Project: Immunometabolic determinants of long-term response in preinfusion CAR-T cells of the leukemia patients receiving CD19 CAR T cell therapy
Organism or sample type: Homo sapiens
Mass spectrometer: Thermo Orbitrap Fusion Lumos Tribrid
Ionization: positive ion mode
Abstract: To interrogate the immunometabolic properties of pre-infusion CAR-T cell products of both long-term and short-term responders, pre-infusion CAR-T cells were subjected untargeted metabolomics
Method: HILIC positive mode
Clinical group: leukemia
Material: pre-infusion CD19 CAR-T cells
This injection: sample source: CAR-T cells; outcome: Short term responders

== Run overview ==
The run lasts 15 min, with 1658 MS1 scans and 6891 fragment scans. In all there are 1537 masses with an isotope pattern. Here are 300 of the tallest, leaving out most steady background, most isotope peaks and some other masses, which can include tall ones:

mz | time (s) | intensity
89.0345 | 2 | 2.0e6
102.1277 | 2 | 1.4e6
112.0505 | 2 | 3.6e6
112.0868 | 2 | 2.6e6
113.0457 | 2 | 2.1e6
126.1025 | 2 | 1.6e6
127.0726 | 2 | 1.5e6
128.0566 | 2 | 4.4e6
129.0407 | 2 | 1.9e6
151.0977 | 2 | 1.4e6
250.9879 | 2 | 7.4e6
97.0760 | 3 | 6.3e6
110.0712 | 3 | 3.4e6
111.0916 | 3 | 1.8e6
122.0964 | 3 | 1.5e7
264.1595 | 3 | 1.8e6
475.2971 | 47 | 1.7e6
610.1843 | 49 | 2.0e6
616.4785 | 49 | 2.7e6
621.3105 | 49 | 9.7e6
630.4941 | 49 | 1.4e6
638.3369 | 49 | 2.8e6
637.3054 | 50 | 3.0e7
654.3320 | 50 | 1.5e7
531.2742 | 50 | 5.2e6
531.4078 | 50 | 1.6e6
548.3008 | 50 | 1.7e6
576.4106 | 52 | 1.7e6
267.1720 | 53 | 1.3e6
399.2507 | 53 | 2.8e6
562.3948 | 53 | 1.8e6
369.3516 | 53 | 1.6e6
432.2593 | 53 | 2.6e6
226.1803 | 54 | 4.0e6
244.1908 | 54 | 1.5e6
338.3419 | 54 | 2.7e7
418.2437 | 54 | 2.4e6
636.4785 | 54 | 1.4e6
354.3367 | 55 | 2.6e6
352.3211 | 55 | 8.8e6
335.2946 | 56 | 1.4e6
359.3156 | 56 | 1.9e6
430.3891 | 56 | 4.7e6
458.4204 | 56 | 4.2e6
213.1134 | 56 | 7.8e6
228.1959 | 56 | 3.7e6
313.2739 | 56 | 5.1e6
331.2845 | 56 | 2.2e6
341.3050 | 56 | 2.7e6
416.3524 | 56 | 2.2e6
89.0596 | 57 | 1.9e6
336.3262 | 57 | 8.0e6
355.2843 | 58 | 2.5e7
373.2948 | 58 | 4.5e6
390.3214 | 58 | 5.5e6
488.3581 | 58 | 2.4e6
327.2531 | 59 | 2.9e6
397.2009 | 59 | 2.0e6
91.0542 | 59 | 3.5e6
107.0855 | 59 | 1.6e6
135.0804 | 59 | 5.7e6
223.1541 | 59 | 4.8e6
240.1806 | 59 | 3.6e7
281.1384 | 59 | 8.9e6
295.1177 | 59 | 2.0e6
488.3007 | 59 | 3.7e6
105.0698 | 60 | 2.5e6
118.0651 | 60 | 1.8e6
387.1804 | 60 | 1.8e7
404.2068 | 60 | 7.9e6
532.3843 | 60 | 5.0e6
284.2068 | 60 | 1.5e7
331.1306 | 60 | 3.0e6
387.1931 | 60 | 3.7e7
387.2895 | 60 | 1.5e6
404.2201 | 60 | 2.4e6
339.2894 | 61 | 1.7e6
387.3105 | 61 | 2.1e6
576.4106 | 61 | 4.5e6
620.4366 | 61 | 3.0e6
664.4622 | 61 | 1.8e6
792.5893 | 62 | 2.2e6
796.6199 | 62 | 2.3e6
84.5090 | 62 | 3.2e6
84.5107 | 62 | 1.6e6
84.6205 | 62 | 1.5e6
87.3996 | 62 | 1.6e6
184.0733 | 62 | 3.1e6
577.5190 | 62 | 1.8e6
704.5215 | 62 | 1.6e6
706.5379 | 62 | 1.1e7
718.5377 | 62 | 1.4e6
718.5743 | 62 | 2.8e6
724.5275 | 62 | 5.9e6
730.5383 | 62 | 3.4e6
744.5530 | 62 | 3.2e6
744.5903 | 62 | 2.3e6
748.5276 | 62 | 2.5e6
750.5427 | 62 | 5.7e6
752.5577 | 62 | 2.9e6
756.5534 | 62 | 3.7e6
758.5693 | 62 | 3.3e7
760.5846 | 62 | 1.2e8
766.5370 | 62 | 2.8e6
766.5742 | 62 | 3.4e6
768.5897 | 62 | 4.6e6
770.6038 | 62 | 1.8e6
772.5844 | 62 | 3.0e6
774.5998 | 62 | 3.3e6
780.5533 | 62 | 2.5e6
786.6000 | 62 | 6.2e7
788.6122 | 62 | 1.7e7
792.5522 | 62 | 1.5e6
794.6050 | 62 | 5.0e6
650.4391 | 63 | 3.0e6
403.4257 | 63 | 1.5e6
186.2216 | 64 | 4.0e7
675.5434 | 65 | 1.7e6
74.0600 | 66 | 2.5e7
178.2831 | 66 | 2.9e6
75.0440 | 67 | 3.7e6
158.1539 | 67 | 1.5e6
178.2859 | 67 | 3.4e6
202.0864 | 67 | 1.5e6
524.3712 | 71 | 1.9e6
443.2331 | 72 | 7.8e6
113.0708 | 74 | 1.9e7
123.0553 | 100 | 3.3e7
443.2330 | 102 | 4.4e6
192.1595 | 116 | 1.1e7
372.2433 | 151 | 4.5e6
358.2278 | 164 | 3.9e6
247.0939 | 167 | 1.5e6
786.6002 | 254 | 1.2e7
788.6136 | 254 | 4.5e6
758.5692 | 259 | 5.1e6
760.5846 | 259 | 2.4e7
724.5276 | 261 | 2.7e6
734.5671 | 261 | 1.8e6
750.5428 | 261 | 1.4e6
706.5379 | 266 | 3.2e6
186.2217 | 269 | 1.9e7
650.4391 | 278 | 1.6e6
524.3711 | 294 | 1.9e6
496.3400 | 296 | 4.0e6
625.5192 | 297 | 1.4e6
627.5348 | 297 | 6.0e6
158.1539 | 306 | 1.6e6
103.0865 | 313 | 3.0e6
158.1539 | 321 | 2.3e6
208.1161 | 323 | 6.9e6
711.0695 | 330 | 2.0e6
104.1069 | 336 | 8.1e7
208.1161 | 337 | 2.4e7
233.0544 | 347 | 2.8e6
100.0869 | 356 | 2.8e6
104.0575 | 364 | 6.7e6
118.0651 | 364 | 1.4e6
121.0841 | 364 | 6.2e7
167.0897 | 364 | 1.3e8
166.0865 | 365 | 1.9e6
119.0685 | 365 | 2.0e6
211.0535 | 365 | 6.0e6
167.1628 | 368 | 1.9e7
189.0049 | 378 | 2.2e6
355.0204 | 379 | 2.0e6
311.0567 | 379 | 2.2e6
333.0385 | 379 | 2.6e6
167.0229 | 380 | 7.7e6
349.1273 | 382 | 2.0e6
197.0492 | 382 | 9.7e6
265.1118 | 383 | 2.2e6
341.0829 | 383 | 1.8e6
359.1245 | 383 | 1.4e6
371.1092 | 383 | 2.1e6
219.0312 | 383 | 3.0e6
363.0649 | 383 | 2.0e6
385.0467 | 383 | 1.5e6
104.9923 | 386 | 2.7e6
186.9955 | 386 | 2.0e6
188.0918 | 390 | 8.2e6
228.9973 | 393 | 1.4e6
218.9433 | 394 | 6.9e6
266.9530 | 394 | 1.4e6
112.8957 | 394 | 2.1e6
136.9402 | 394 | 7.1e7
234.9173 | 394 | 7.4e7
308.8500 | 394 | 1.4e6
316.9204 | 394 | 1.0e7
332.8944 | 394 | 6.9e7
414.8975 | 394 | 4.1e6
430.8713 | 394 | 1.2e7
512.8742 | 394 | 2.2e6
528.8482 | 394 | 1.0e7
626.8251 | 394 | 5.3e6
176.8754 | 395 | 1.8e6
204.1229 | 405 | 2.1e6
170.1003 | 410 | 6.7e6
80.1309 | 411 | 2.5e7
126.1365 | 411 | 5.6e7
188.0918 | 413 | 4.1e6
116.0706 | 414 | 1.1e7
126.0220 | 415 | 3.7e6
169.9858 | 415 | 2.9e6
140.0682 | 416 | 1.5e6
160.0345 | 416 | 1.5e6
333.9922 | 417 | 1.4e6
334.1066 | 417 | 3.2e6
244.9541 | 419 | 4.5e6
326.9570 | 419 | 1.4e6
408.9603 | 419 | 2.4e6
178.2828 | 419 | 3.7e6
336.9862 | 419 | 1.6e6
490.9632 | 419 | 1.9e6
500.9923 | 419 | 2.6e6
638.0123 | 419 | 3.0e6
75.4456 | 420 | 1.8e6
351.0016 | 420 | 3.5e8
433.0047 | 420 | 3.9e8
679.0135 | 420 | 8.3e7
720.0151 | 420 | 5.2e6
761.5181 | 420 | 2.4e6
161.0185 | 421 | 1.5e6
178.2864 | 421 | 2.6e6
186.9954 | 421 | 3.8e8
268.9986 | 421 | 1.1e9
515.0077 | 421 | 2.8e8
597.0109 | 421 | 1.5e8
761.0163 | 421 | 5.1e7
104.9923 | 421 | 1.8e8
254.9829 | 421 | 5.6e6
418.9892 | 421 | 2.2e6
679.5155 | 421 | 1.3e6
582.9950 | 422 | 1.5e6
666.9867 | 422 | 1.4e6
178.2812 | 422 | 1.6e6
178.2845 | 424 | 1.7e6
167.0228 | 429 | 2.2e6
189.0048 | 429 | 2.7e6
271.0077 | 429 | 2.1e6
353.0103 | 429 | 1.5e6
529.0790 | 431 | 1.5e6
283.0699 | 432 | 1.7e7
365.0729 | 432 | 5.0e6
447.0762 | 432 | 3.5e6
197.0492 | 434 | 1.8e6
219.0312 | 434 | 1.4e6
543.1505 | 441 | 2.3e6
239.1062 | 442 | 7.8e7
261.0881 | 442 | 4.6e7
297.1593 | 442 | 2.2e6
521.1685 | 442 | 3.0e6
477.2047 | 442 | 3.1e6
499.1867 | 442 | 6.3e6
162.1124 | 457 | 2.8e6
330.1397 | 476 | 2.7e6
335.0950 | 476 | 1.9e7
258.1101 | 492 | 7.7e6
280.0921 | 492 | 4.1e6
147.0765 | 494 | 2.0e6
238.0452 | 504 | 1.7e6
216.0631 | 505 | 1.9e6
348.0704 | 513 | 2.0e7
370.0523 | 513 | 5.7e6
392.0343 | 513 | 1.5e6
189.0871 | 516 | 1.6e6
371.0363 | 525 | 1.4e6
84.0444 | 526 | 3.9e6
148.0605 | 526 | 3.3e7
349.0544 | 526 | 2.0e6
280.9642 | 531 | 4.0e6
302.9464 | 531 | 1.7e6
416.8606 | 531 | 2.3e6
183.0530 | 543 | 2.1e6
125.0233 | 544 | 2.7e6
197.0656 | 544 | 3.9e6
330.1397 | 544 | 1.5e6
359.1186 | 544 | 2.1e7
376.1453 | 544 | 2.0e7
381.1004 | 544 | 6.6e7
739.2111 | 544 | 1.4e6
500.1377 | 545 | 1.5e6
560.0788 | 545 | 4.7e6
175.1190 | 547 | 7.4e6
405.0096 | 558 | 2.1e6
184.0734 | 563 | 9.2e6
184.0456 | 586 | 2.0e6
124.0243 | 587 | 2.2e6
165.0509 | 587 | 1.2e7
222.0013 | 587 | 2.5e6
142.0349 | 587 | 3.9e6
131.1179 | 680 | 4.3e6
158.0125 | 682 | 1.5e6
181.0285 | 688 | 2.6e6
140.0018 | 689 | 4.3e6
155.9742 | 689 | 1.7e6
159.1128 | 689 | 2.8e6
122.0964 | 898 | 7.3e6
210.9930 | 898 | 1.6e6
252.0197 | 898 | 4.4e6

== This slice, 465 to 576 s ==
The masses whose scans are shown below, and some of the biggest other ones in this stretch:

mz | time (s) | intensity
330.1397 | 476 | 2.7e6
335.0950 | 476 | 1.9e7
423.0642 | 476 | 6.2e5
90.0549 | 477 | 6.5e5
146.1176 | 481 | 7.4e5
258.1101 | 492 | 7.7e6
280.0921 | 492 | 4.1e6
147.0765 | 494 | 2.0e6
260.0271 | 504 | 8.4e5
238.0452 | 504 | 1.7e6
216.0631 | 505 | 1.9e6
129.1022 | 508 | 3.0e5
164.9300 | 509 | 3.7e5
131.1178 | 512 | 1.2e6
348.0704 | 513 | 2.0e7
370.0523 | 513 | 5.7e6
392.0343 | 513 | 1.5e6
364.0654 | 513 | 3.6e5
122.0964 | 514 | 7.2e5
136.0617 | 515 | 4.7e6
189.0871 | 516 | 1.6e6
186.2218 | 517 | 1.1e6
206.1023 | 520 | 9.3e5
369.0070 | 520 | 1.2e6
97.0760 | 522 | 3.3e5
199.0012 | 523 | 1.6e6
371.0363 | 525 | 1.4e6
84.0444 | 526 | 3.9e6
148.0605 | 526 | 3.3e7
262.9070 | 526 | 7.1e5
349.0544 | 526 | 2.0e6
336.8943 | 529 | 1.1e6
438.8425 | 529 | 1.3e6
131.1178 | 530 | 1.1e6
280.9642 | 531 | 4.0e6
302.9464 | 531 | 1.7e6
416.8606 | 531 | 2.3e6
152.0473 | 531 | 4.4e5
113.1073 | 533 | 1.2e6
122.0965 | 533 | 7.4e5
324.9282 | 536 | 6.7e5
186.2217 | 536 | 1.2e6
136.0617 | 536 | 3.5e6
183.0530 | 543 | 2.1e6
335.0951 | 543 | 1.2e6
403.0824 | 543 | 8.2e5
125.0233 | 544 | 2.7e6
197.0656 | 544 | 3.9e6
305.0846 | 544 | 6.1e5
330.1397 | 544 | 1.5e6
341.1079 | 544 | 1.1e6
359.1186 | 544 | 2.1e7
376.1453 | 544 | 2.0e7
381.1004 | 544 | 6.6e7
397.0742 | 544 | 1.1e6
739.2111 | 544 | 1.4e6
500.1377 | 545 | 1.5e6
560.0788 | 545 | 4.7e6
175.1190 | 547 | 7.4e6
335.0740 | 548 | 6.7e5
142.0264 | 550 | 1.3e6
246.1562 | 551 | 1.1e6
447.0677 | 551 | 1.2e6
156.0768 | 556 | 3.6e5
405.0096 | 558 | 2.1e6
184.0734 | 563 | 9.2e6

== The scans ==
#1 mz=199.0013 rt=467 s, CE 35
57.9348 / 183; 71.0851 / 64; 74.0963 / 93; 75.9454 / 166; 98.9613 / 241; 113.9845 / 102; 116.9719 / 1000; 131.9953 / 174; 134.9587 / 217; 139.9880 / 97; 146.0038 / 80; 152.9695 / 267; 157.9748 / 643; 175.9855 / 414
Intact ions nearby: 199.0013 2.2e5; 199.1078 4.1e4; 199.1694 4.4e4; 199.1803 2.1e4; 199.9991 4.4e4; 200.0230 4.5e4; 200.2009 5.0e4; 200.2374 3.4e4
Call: Reads as inorganic or metal-containing ion.

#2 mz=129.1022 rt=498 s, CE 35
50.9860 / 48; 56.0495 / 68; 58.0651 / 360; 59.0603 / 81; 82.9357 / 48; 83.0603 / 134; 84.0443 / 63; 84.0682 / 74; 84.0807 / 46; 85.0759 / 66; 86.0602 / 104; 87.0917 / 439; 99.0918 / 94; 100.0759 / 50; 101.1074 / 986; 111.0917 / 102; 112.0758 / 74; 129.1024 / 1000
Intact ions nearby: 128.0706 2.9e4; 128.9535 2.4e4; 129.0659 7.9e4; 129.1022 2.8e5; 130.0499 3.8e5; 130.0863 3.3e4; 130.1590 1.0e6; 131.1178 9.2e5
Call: Ion C6H13N2O+, likely [M+H]+ of C6H12N2O; structure open.
Ranked candidates for C6H12N2O [M+H]+:
  35% 4-methylpiperazine-1-carbaldehyde, CN1CCN(C=O)CC1
  4% 1-Acetylpiperazine, CC(=O)N1CCNCC1
  61% none of these
Peak assignments:
  m/z 56.0495 C3H6N+ loss of C3H7NO
  m/z 58.0651 C3H8N+ loss of C3H5NO
  m/z 59.0603 C2H7N2+ loss of C4H6O
  m/z 83.0603 C4H7N2+ loss of C2H6O
  m/z 84.0443 C4H6NO+ loss of C2H7N
  m/z 84.0807 C5H10N+ loss of CH3NO
  m/z 85.0759 C4H9N2+ loss of C2H4O
  m/z 86.0602 C4H8NO+ loss of C2H5N
  m/z 87.0917 C4H11N2+ loss of C2H2O
  m/z 99.0918 C5H11N2+ loss of CH2O
  m/z 100.0759 C5H10NO+ loss of CH3N
  m/z 101.1074 C5H13N2+ loss of CO
  m/z 111.0917 C6H11N2+ loss of H2O
  m/z 112.0758 C6H10NO+ loss of NH3
  m/z 129.1024 precursor

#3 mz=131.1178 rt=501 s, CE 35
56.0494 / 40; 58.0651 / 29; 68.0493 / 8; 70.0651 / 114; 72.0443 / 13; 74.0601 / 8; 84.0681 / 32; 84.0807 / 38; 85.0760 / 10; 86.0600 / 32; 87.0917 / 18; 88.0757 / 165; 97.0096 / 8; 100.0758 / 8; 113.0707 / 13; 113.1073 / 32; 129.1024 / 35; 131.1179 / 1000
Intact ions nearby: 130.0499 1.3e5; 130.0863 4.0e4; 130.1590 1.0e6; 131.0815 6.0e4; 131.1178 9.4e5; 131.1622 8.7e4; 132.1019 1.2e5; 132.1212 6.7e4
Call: Tentative: 1-Piperazineethanol (C6H14N2O, [M+H]+), OCCN1CCNCC1, or a close isomer.
Peak assignments:
  m/z 56.0494 C3H6N+ loss of C3H9NO
  m/z 58.0651 C3H8N+ loss of C3H7NO
  m/z 70.0651 C4H8N+ loss of C2H7NO
  m/z 84.0807 C5H10N+ loss of CH5NO
  m/z 88.0757 C4H10NO+ loss of C2H5N
  m/z 113.1073 C6H13N2+ loss of H2O
  m/z 131.1179 precursor

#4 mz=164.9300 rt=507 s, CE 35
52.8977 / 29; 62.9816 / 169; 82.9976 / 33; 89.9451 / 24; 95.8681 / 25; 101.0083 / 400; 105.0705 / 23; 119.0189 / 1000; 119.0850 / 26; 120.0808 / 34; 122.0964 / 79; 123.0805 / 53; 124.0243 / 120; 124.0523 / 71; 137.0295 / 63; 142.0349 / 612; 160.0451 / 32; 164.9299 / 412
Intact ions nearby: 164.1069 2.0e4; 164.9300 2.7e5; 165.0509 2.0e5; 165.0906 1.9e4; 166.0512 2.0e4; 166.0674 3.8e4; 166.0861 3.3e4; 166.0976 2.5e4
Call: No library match. Formula: undetermined.

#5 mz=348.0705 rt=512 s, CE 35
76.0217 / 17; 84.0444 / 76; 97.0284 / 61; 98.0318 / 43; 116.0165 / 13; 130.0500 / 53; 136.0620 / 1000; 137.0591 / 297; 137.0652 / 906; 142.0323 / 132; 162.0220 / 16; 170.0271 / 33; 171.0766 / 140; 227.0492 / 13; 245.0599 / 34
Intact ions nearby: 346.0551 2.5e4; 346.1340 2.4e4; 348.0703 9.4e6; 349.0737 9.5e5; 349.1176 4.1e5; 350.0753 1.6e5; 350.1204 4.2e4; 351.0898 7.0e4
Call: [M+H]+ of C10H14N5O7P; probably adenosine 5'-monophosphate, Nc1ncnc2c1ncn2C1OC(COP(=O)(O)O)C(O)C1O or a near isomer.
Ranked candidates for C10H14N5O7P [M+H]+:
  23% adenosine 5'-monophosphate, Nc1ncnc2c1ncn2C1OC(COP(=O)(O)O)C(O)C1O
  8% 2'-Adenylic acid, Nc1ncnc2c1ncn2C1OC(CO)C(O)C1OP(=O)(O)O
  4% 3'-AMP, Nc1ncnc2c1ncn2C1OC(CO)C(OP(=O)(O)O)C1O
  3% Alpha-adenosine monophosphate, Nc1ncnc2ncn(C3OC(COP(=O)(O)O)C(O)C3O)c12
  3% 7-(5-O-phosphono-ribofuranosyl)-7H-purin-2-amine, N=c1nc2ncn(C3OC(COP(=O)(O)O)C(O)C3O)c2c[nH]1
  59% none of these
Peak assignments:
  m/z 84.0444 C4H6NO+
  m/z 97.0284 C5H5O2+
  m/z 130.0500 C5H8NO3+
  m/z 136.0620 C5H6N5+
  m/z 171.0766 C7H11N2O3+

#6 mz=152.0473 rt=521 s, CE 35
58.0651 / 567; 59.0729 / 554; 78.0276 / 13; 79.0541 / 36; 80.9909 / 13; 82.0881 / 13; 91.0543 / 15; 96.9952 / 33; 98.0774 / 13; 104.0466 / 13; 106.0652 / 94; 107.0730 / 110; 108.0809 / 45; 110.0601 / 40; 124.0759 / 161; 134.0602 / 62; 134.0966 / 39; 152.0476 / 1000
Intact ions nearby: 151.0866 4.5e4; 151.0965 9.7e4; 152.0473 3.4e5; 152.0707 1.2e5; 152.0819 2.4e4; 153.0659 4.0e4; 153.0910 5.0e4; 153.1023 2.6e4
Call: Ion formula C6H11KNO+; adduct and structure open. Another ion of the same compound would help confirm this.
Peak assignments:
  m/z 58.0651 C3H8N+ loss of C3H3KO
  m/z 79.0541 C6H7+
  m/z 152.0476 precursor

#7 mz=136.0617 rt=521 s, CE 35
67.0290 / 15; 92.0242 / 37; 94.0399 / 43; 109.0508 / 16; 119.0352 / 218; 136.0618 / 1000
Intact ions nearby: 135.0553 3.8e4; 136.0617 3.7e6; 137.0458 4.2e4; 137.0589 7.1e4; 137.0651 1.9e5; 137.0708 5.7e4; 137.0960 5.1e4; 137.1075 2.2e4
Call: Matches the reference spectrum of Adenine. Formula C5H5N5, ion [M+H]+, structure c1nc2c(N)ncnc2[nH]1. (Imidazopyrimidines).
Peak assignments:
  m/z 67.0290 C3H3N2+ loss of C2H3N3
  m/z 92.0242 C4H2N3+ loss of CH4N2
  m/z 94.0399 C4H4N3+ loss of CH2N2
  m/z 109.0508 C4H5N4+ loss of HCN
  m/z 119.0352 C5H3N4+ loss of NH3
  m/z 136.0618 precursor

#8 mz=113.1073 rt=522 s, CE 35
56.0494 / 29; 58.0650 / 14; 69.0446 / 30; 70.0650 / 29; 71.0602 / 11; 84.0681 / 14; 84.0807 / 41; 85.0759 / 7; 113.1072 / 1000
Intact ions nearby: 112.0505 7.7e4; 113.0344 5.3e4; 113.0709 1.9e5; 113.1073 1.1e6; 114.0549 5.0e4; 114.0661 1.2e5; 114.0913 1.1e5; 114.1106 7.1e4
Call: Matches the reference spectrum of 1,4-Diazabicyclo[2.2.2]octane. Formula C6H12N2, ion [M+H]+, structure C1CN2CCN1CC2. Class: Diazinanes.
Peak assignments:
  m/z 56.0494 C3H6N+ loss of C3H7N
  m/z 58.0650 C3H8N+ loss of C3H5N
  m/z 70.0650 C4H8N+ loss of C2H5N
  m/z 84.0807 C5H10N+ loss of CH3N
  m/z 113.1072 precursor

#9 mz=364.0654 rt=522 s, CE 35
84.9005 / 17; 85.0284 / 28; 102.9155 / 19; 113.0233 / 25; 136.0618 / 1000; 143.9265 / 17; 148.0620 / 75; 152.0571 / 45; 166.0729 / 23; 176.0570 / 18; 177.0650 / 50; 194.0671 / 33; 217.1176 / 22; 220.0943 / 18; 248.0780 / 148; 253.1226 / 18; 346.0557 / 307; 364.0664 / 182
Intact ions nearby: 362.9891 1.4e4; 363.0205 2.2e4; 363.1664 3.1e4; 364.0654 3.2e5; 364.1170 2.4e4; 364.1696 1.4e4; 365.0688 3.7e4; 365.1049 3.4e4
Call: Ion C10H15N5O8P+, likely [M+H]+ of C10H14N5O8P; structure open.
Ranked candidates for C10H14N5O8P [M+H]+:
  7% Fosdenopterin, Nc1nc2c(c(=O)[nH]1)NC1C(N2)OC2COP(=O)(O)OC2C1(O)O
  3% Nc1ncnc2c1ncn2C1(O)OC(COP(=O)(O)O)C(O)C1O (in silico)
  90% none of these
Peak assignments:
  m/z 136.0618 C5H6N5+
  m/z 148.0620 C6H6N5+
  m/z 152.0571 C5H6N5O+
  m/z 346.0557 C10H13N5O7P+ loss of H2O
  m/z 364.0664 precursor

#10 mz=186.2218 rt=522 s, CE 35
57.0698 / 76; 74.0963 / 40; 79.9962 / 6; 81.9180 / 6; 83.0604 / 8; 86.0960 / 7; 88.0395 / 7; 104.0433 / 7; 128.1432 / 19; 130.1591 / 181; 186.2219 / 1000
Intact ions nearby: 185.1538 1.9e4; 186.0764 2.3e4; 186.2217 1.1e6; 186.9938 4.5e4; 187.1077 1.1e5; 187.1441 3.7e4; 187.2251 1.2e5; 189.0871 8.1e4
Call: Ion formula C12H28N+; adduct and structure open. Class: Organonitrogen compounds.
Peak assignments:
  m/z 57.0698 C4H9+
  m/z 74.0963 C4H12N+
  m/z 128.1432 C8H18N+ loss of C4H10
  m/z 130.1591 C8H20N+ loss of C4H8
  m/z 186.2219 precursor

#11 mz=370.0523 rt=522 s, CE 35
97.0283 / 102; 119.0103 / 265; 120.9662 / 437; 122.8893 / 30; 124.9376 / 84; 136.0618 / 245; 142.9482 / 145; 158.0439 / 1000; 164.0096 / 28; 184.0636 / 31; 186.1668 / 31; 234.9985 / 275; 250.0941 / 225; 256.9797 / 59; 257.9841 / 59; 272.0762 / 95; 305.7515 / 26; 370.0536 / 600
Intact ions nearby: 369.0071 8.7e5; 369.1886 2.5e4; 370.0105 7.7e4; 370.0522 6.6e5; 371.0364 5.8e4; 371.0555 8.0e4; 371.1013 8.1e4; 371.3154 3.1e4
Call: Appears at about the same time as scan 5, and together they fit one molecule, C10H14N5O7P, as [M+H]+ there and [M+Na]+ here. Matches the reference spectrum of adenosine 5'-monophosphate. Formula C10H14N5O7P, ion [M+Na]+, structure Nc1ncnc2c1ncn2C1OC(COP(=O)(O)O)C(O)C1O.
Peak assignments:
  m/z 97.0283 C5H5O2+
  m/z 119.0103 C5H4NaO2+
  m/z 136.0618 C5H6N5+ protonated adenine
  m/z 370.0536 precursor

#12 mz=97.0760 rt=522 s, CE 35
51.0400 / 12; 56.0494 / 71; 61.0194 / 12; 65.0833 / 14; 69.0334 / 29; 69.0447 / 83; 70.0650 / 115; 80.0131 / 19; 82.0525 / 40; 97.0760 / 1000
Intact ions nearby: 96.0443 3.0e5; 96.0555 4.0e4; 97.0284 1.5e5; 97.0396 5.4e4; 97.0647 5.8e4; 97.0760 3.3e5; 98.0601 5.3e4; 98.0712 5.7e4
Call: Ion formula C5H9N2+; adduct and structure open.
Peak assignments:
  m/z 56.0494 C3H6N+ loss of C2H3N
  m/z 69.0447 C3H5N2+ loss of C2H4
  m/z 70.0650 C4H8N+ loss of HCN
  m/z 97.0760 precursor

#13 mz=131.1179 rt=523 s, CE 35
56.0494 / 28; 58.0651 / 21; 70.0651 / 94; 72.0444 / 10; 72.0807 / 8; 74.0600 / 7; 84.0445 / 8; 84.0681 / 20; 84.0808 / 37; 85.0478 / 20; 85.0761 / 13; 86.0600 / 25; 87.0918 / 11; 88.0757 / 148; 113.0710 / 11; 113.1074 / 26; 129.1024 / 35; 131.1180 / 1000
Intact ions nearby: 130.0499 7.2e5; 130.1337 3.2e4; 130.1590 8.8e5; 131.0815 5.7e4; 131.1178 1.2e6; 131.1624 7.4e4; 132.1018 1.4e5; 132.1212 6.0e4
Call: Formula C6H14N2O, ion [M+H]+. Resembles 1-Piperazineethanol (OCCN1CCNCC1) but not peak for peak; possibly an isomer.
Peak assignments:
  m/z 56.0494 C3H6N+ loss of C3H9NO
  m/z 58.0651 C3H8N+ loss of C3H7NO
  m/z 70.0651 C4H8N+ loss of C2H7NO
  m/z 84.0808 C5H10N+ loss of CH5NO
  m/z 88.0757 C4H10NO+ loss of C2H5N
  m/z 113.1074 C6H13N2+ loss of H2O
  m/z 131.1180 precursor

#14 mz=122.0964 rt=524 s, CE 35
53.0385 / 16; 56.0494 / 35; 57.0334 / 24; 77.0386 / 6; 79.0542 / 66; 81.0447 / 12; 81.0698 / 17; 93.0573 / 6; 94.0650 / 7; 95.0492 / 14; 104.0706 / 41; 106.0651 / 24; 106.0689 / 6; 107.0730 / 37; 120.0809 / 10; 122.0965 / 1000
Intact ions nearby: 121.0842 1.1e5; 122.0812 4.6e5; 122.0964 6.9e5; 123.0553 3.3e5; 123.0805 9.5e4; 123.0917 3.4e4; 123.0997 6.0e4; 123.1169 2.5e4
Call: Ion C8H12N+, likely [M+H]+ of C8H11N; structure open. Class: Pyridines and derivatives.
Ranked candidates for C8H11N [M+H]+:
  41% 2,4,6-Trimethylpyridine, Cc1cc(C)nc(C)c1
  6% 2,3,6-trimethylpyridine, Cc1ccc(C)c(C)n1
  53% none of these
Peak assignments:
  m/z 53.0385 C4H5+ loss of C4H7N
  m/z 56.0494 C3H6N+ loss of C5H6
  m/z 77.0386 C6H5+ loss of C2H7N
  m/z 79.0542 C6H7+ loss of C2H5N
  m/z 81.0698 C6H9+ loss of C2H3N
  m/z 94.0650 C6H8N+ loss of C2H4
  m/z 106.0651 C7H8N+ loss of CH4
  m/z 107.0730 C7H9N+•
  m/z 122.0965 precursor

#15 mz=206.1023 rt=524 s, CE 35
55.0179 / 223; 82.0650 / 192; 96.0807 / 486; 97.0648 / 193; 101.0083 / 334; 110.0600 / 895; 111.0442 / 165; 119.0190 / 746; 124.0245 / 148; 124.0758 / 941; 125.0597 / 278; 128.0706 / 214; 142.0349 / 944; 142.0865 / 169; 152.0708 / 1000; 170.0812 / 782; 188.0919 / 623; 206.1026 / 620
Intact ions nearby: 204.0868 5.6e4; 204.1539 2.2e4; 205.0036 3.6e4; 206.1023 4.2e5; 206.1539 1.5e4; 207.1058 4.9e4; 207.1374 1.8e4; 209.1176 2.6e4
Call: Ion C8H16NO5+, likely [M+H]+ of C8H15NO5; structure open.
Ranked candidates for C8H15NO5 [M+H]+:
  6% NC(CCC(=O)O)C(O)CCC(=O)O (in silico)
  3% 3-amino-4-hydroxyoctanedioic acid, NC(CC(=O)O)C(O)CCCC(=O)O
  3% NC(CCCC(=O)O)C(O)CC(=O)O (in silico)
  88% none of these
Peak assignments:
  m/z 55.0179 C3H3O+
  m/z 82.0650 C5H8N+
  m/z 96.0807 C6H10N+
  m/z 97.0648 C6H9O+
  m/z 110.0600 C6H8NO+
  m/z 111.0442 C6H7O2+
  m/z 124.0245 C2H6NO5+ loss of C6H10
  m/z 124.0758 C7H10NO+
  m/z 125.0597 C7H9O2+
  m/z 128.0706 C6H10NO2+ loss of C2H6O3
  m/z 142.0865 C7H12NO2+ loss of CH2O2 + H2O
  m/z 152.0708 C8H10NO2+ loss of 3 H2O
  m/z 170.0812 C8H12NO3+ loss of 2 H2O
  m/z 188.0919 C8H14NO4+ loss of H2O
  m/z 206.1026 precursor

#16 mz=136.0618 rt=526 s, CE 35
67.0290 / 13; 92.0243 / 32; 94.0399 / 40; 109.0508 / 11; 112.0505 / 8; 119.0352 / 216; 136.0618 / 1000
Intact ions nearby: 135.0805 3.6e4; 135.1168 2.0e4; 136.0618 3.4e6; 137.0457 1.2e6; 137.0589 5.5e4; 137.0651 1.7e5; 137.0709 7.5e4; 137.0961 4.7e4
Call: [M+H]+, C5H5N5, Nc1ncnc2[nH]cnc12, Adenine [level 2]. Belongs to Organoheterocyclic compounds > Imidazopyrimidines.
Peak assignments:
  m/z 67.0290 C3H3N2+ loss of C2H3N3
  m/z 92.0243 C4H2N3+ loss of CH4N2
  m/z 94.0399 C4H4N3+ loss of CH2N2
  m/z 109.0508 C4H5N4+ loss of HCN
  m/z 119.0352 C5H3N4+ loss of NH3
  m/z 136.0618 precursor

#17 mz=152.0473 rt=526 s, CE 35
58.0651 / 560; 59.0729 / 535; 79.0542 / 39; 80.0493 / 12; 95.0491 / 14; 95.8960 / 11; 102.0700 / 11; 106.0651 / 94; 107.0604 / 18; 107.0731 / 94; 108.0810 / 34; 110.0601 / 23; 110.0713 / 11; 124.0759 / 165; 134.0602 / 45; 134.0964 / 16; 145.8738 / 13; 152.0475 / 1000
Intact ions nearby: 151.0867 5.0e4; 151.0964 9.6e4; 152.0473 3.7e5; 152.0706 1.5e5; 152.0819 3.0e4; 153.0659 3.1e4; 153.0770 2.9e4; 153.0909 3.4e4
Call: Ion formula C6H11KNO+; adduct and structure open. Another ion of the same compound would help confirm this.
Peak assignments:
  m/z 58.0651 C3H8N+ loss of C3H3KO
  m/z 79.0542 C6H7+
  m/z 152.0475 precursor

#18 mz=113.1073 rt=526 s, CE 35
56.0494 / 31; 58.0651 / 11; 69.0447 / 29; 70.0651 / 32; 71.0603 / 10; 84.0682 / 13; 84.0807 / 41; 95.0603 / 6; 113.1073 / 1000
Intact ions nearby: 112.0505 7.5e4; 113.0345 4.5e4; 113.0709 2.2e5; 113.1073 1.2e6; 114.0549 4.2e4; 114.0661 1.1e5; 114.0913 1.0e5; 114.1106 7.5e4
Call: 1,4-Diazabicyclo[2.2.2]octane, C6H12N2, [M+H]+, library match (level 2). SMILES C1CN2CCN1CC2. Belongs to Organoheterocyclic compounds / Diazinanes.
Peak assignments:
  m/z 56.0494 C3H6N+ loss of C3H7N
  m/z 58.0651 C3H8N+ loss of C3H5N
  m/z 70.0651 C4H8N+ loss of C2H5N
  m/z 84.0807 C5H10N+ loss of CH3N
  m/z 113.1073 precursor

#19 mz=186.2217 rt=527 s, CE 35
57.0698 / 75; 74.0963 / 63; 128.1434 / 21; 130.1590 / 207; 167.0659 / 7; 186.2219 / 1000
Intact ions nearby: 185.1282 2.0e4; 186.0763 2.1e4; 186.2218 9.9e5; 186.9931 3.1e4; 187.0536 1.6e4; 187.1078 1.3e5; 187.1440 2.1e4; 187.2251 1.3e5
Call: Ion formula C12H28N+; adduct and structure open. Class: Organonitrogen compounds.
Peak assignments:
  m/z 57.0698 C4H9+
  m/z 74.0963 C4H12N+
  m/z 128.1434 C8H18N+ loss of C4H10
  m/z 130.1590 C8H20N+ loss of C4H8
  m/z 186.2219 precursor

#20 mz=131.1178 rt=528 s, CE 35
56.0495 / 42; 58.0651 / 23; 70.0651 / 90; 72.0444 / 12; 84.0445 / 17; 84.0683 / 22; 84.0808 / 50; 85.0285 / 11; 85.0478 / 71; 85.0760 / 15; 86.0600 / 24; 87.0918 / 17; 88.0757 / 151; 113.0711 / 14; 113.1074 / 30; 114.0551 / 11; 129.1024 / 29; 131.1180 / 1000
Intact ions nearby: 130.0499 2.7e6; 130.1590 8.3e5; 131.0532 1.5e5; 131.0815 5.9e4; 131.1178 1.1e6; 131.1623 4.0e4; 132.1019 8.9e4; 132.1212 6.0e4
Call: Ion formula C6H15N2O+; adduct and structure open. Class: Diazinanes. May be an in-source fragment.
Peak assignments:
  m/z 56.0495 C3H6N+ loss of C3H9NO
  m/z 58.0651 C3H8N+ loss of C3H7NO
  m/z 70.0651 C4H8N+ loss of C2H7NO
  m/z 72.0444 C3H6NO+ loss of C3H9N
  m/z 84.0808 C5H10N+ loss of CH5NO
  m/z 85.0760 C4H9N2+ loss of C2H6O
  m/z 86.0600 C4H8NO+ loss of C2H7N
  m/z 87.0918 C4H11N2+ loss of C2H4O
  m/z 88.0757 C4H10NO+ loss of C2H5N
  m/z 113.1074 C6H13N2+ loss of H2O
  m/z 131.1180 precursor

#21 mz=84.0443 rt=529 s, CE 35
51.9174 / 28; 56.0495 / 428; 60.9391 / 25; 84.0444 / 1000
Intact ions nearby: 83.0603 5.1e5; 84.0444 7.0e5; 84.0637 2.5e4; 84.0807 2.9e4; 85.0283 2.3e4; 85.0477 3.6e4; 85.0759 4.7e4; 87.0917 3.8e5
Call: Ion formula C4H6NO+; adduct and structure open. May be an in-source fragment.
Peak assignments:
  m/z 56.0495 C3H6N+ loss of CO
  m/z 84.0444 precursor

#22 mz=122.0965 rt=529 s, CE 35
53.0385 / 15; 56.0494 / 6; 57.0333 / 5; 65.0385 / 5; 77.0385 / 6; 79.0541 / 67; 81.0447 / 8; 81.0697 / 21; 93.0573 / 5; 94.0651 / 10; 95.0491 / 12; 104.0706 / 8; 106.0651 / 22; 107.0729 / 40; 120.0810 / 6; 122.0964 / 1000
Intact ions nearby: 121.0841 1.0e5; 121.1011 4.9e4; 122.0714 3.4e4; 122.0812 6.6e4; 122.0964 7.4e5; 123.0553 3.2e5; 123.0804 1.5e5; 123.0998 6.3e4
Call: Ion formula C8H12N+; adduct and structure open. Class: Pyridines and derivatives.
Peak assignments:
  m/z 53.0385 C4H5+ loss of C4H7N
  m/z 56.0494 C3H6N+ loss of C5H6
  m/z 65.0385 C5H5+ loss of C3H7N
  m/z 77.0385 C6H5+ loss of C2H7N
  m/z 79.0541 C6H7+ loss of C2H5N
  m/z 81.0697 C6H9+ loss of C2H3N
  m/z 94.0651 C6H8N+ loss of C2H4
  m/z 106.0651 C7H8N+ loss of CH4
  m/z 107.0729 C7H9N+•
  m/z 122.0964 precursor

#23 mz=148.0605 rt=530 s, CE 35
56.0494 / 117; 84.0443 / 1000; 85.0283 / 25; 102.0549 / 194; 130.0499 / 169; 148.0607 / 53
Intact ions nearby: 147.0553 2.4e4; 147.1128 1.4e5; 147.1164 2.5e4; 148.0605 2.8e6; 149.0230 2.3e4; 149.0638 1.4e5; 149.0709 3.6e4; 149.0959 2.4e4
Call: [M+H]+ of glutamic acid (C5H9NO4); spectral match. NC(CCC(=O)O)C(=O)O. Belongs to Organic acids and derivatives / Carboxylic acids and derivatives.
Peak assignments:
  m/z 56.0494 C3H6N+ loss of C2H4O4
  m/z 84.0443 C4H6NO+ loss of CH2O2 + H2O
  m/z 85.0283 C4H5O2+ loss of CH5NO2
  m/z 102.0549 C4H8NO2+ loss of CH2O2
  m/z 130.0499 C5H8NO3+ loss of H2O
  m/z 148.0607 precursor

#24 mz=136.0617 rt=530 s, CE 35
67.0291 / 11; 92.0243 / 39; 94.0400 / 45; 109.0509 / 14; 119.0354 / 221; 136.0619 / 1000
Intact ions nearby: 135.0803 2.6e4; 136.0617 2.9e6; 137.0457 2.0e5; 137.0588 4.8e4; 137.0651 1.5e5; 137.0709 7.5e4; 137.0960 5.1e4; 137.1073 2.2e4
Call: Neutral formula C5H5N5 ([M+H]+); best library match Adenine, SMILES Nc1ncnc2[nH]cnc12.
Peak assignments:
  m/z 67.0291 C3H3N2+ loss of C2H3N3
  m/z 92.0243 C4H2N3+ loss of CH4N2
  m/z 94.0400 C4H4N3+ loss of CH2N2
  m/z 109.0509 C4H5N4+ loss of HCN
  m/z 119.0354 C5H3N4+ loss of NH3
  m/z 136.0619 precursor

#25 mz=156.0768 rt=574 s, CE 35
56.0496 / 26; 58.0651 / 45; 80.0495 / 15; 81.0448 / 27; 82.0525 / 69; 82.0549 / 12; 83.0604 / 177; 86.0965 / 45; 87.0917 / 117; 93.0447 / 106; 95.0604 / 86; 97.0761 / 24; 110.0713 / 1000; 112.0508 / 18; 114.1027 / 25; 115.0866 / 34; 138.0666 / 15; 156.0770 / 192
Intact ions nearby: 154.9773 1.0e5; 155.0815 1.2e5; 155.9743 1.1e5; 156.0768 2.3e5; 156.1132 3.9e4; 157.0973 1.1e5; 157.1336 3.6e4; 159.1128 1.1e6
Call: Putatively histidine (C6H9N3O2, [M+H]+): NC(Cc1cnc[nH]1)C(=O)O. (Carboxylic acids and derivatives).
Peak assignments:
  m/z 56.0496 C3H6N+
  m/z 81.0448 C4H5N2+ (*Cc1cnc[nH]1)
  m/z 83.0604 C4H7N2+ (*Cc1cnc[nH]1)
  m/z 93.0447 C5H5N2+ loss of CH5NO2
  m/z 95.0604 C5H7N2+ loss of CH3NO2
  m/z 110.0713 C5H8N3+ histidine immonium
  m/z 156.0770 precursor

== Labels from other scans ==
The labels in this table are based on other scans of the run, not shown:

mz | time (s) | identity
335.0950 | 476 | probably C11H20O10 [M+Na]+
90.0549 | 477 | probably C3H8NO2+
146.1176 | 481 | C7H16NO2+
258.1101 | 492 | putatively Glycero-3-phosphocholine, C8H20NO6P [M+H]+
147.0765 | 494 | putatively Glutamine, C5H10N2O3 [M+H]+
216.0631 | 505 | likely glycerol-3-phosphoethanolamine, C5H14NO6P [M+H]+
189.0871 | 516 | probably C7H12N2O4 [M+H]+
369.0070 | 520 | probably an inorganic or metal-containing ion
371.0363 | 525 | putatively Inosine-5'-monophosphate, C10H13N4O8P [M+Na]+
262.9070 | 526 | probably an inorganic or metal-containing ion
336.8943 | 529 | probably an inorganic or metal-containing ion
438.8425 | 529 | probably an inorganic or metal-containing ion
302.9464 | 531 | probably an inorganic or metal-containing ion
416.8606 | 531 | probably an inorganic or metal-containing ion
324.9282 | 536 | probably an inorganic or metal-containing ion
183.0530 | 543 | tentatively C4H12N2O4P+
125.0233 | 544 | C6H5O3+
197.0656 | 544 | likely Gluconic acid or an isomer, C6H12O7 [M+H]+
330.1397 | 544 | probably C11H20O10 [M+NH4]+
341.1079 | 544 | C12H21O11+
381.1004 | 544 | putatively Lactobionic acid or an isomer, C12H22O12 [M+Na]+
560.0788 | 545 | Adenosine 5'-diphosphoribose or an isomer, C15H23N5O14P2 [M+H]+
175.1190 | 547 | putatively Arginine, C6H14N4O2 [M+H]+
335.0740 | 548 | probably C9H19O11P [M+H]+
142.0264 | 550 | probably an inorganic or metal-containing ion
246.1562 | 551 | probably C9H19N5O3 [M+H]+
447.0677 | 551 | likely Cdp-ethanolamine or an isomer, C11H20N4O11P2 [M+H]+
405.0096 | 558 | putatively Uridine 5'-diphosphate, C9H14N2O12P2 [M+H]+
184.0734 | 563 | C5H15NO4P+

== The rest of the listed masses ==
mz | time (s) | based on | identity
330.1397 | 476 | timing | probably [M+NH4]+ of the molecule that gives 335.0950 (C11H20O10)
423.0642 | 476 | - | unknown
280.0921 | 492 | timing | probably [M+Na]+ of the molecule that gives 258.1101 (putatively Glycero-3-phosphocholine)
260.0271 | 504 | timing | probably [M+2Na-H]+ of the molecule that gives 216.0631 (likely glycerol-3-phosphoethanolamine)
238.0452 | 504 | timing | probably [M+Na]+ of the molecule that gives 216.0631 (likely glycerol-3-phosphoethanolamine)
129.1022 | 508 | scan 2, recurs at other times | probably C6H12N2O [M+H]+ (perhaps background, or a peak's tail)
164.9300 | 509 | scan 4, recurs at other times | unknown (perhaps background, or a peak's tail)
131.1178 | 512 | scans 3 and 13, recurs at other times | tentatively 1-Piperazineethanol or an isomer, C6H14N2O [M+H]+, usually a lab contaminant (perhaps background, or a peak's tail)
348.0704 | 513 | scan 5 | likely adenosine 5'-monophosphate or an isomer, C10H14N5O7P [M+H]+
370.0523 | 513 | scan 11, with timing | probably [M+Na]+ of the molecule that gives 348.0704 (likely adenosine 5'-monophosphate or an isomer)
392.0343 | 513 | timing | probably [M+2Na-H]+ of the molecule that gives 348.0704 (likely adenosine 5'-monophosphate or an isomer)
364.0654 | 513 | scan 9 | probably C10H14N5O8P [M+H]+
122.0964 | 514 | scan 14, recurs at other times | probably C8H11N [M+H]+ (perhaps background, or a peak's tail)
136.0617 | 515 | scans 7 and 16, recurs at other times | putatively Adenine, C5H5N5 [M+H]+ (perhaps background, or a peak's tail)
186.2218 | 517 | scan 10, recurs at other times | C12H28N+ (perhaps background, or a peak's tail)
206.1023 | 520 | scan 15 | probably C8H15NO5 [M+H]+
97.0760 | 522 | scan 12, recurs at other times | C5H9N2+ (perhaps background, or a peak's tail)
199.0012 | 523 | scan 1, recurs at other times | probably an inorganic or metal-containing ion (perhaps background, or a peak's tail)
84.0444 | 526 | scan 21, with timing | C4H6NO+, probably an in-source fragment of the molecule that gives 148.0605 (putatively glutamic acid)
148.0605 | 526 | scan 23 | putatively glutamic acid, C5H9NO4 [M+H]+
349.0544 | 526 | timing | probably [M+H]+ of the molecule that gives 371.0363 (putatively Inosine-5'-monophosphate)
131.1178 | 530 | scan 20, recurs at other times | C6H15N2O+ (perhaps background, or a peak's tail)
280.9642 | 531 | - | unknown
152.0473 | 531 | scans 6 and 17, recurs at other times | probably C6H11KNO+ (perhaps background, or a peak's tail)
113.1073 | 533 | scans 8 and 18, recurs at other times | putatively 1,4-Diazabicyclo[2.2.2]octane, C6H12N2 [M+H]+, usually a lab contaminant (perhaps background, or a peak's tail)
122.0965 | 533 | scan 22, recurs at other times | C8H12N+ (perhaps background, or a peak's tail)
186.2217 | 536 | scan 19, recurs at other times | C12H28N+ (perhaps background, or a peak's tail)
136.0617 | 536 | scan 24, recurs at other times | putatively Adenine, C5H5N5 [M+H]+ (perhaps background, or a peak's tail)
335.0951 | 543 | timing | probably [M+Na]+ of the molecule that gives 330.1397 (C11H20O10)
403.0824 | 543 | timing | probably [M+2Na-H]+ of the molecule that gives 381.1004 (putatively Lactobionic acid or an isomer)
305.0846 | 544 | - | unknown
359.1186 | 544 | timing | probably [M+H]+ of the molecule that gives 381.1004 (putatively Lactobionic acid or an isomer)
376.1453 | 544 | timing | probably [M+NH4]+ of the molecule that gives 381.1004 (putatively Lactobionic acid or an isomer)
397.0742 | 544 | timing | probably [M+K]+ of the molecule that gives 381.1004 (putatively Lactobionic acid or an isomer)
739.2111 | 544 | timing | probably [2M+Na]+ of the molecule that gives 381.1004 (putatively Lactobionic acid or an isomer)
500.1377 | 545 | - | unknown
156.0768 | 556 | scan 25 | putatively histidine, C6H9N3O2 [M+H]+

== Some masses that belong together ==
- At 476 s, 2 masses probably come from one molecule, C11H20O10: 335.0950 [M+Na]+ and 330.1397 [M+NH4]+.
- At 492 s, 2 masses probably come from one molecule, putatively Glycero-3-phosphocholine (C8H20NO6P): 258.1101 [M+H]+ and 280.0921 [M+Na]+.
- At 505 s, 3 masses probably come from one molecule, likely glycerol-3-phosphoethanolamine (C5H14NO6P): 216.0631 [M+H]+, 238.0452 [M+Na]+ and 260.0271 [M+2Na-H]+.
- At 513 s, 3 masses probably come from one molecule, likely adenosine 5'-monophosphate or an isomer (C10H14N5O7P): 348.0704 [M+H]+, 370.0523 [M+Na]+ and 392.0343 [M+2Na-H]+.
- At 525 s, 2 masses probably come from one molecule, putatively Inosine-5'-monophosphate (C10H13N4O8P): 371.0363 [M+Na]+ and 349.0544 [M+H]+.
- At 526 s, 2 masses probably come from one molecule, putatively glutamic acid (C5H9NO4): 148.0605 [M+H]+ and 84.0444 fragment.
- At 544 s, 6 masses probably come from one molecule, putatively Lactobionic acid or an isomer (C12H22O12): 381.1004 [M+Na]+, 359.1186 [M+H]+, 376.1453 [M+NH4]+, 397.0742 [M+K]+, 403.0824 [M+2Na-H]+ and 739.2111 [2M+Na]+.
- At 544 s, 2 masses probably come from one molecule, C11H20O10: 330.1397 [M+NH4]+ and 335.0951 [M+Na]+.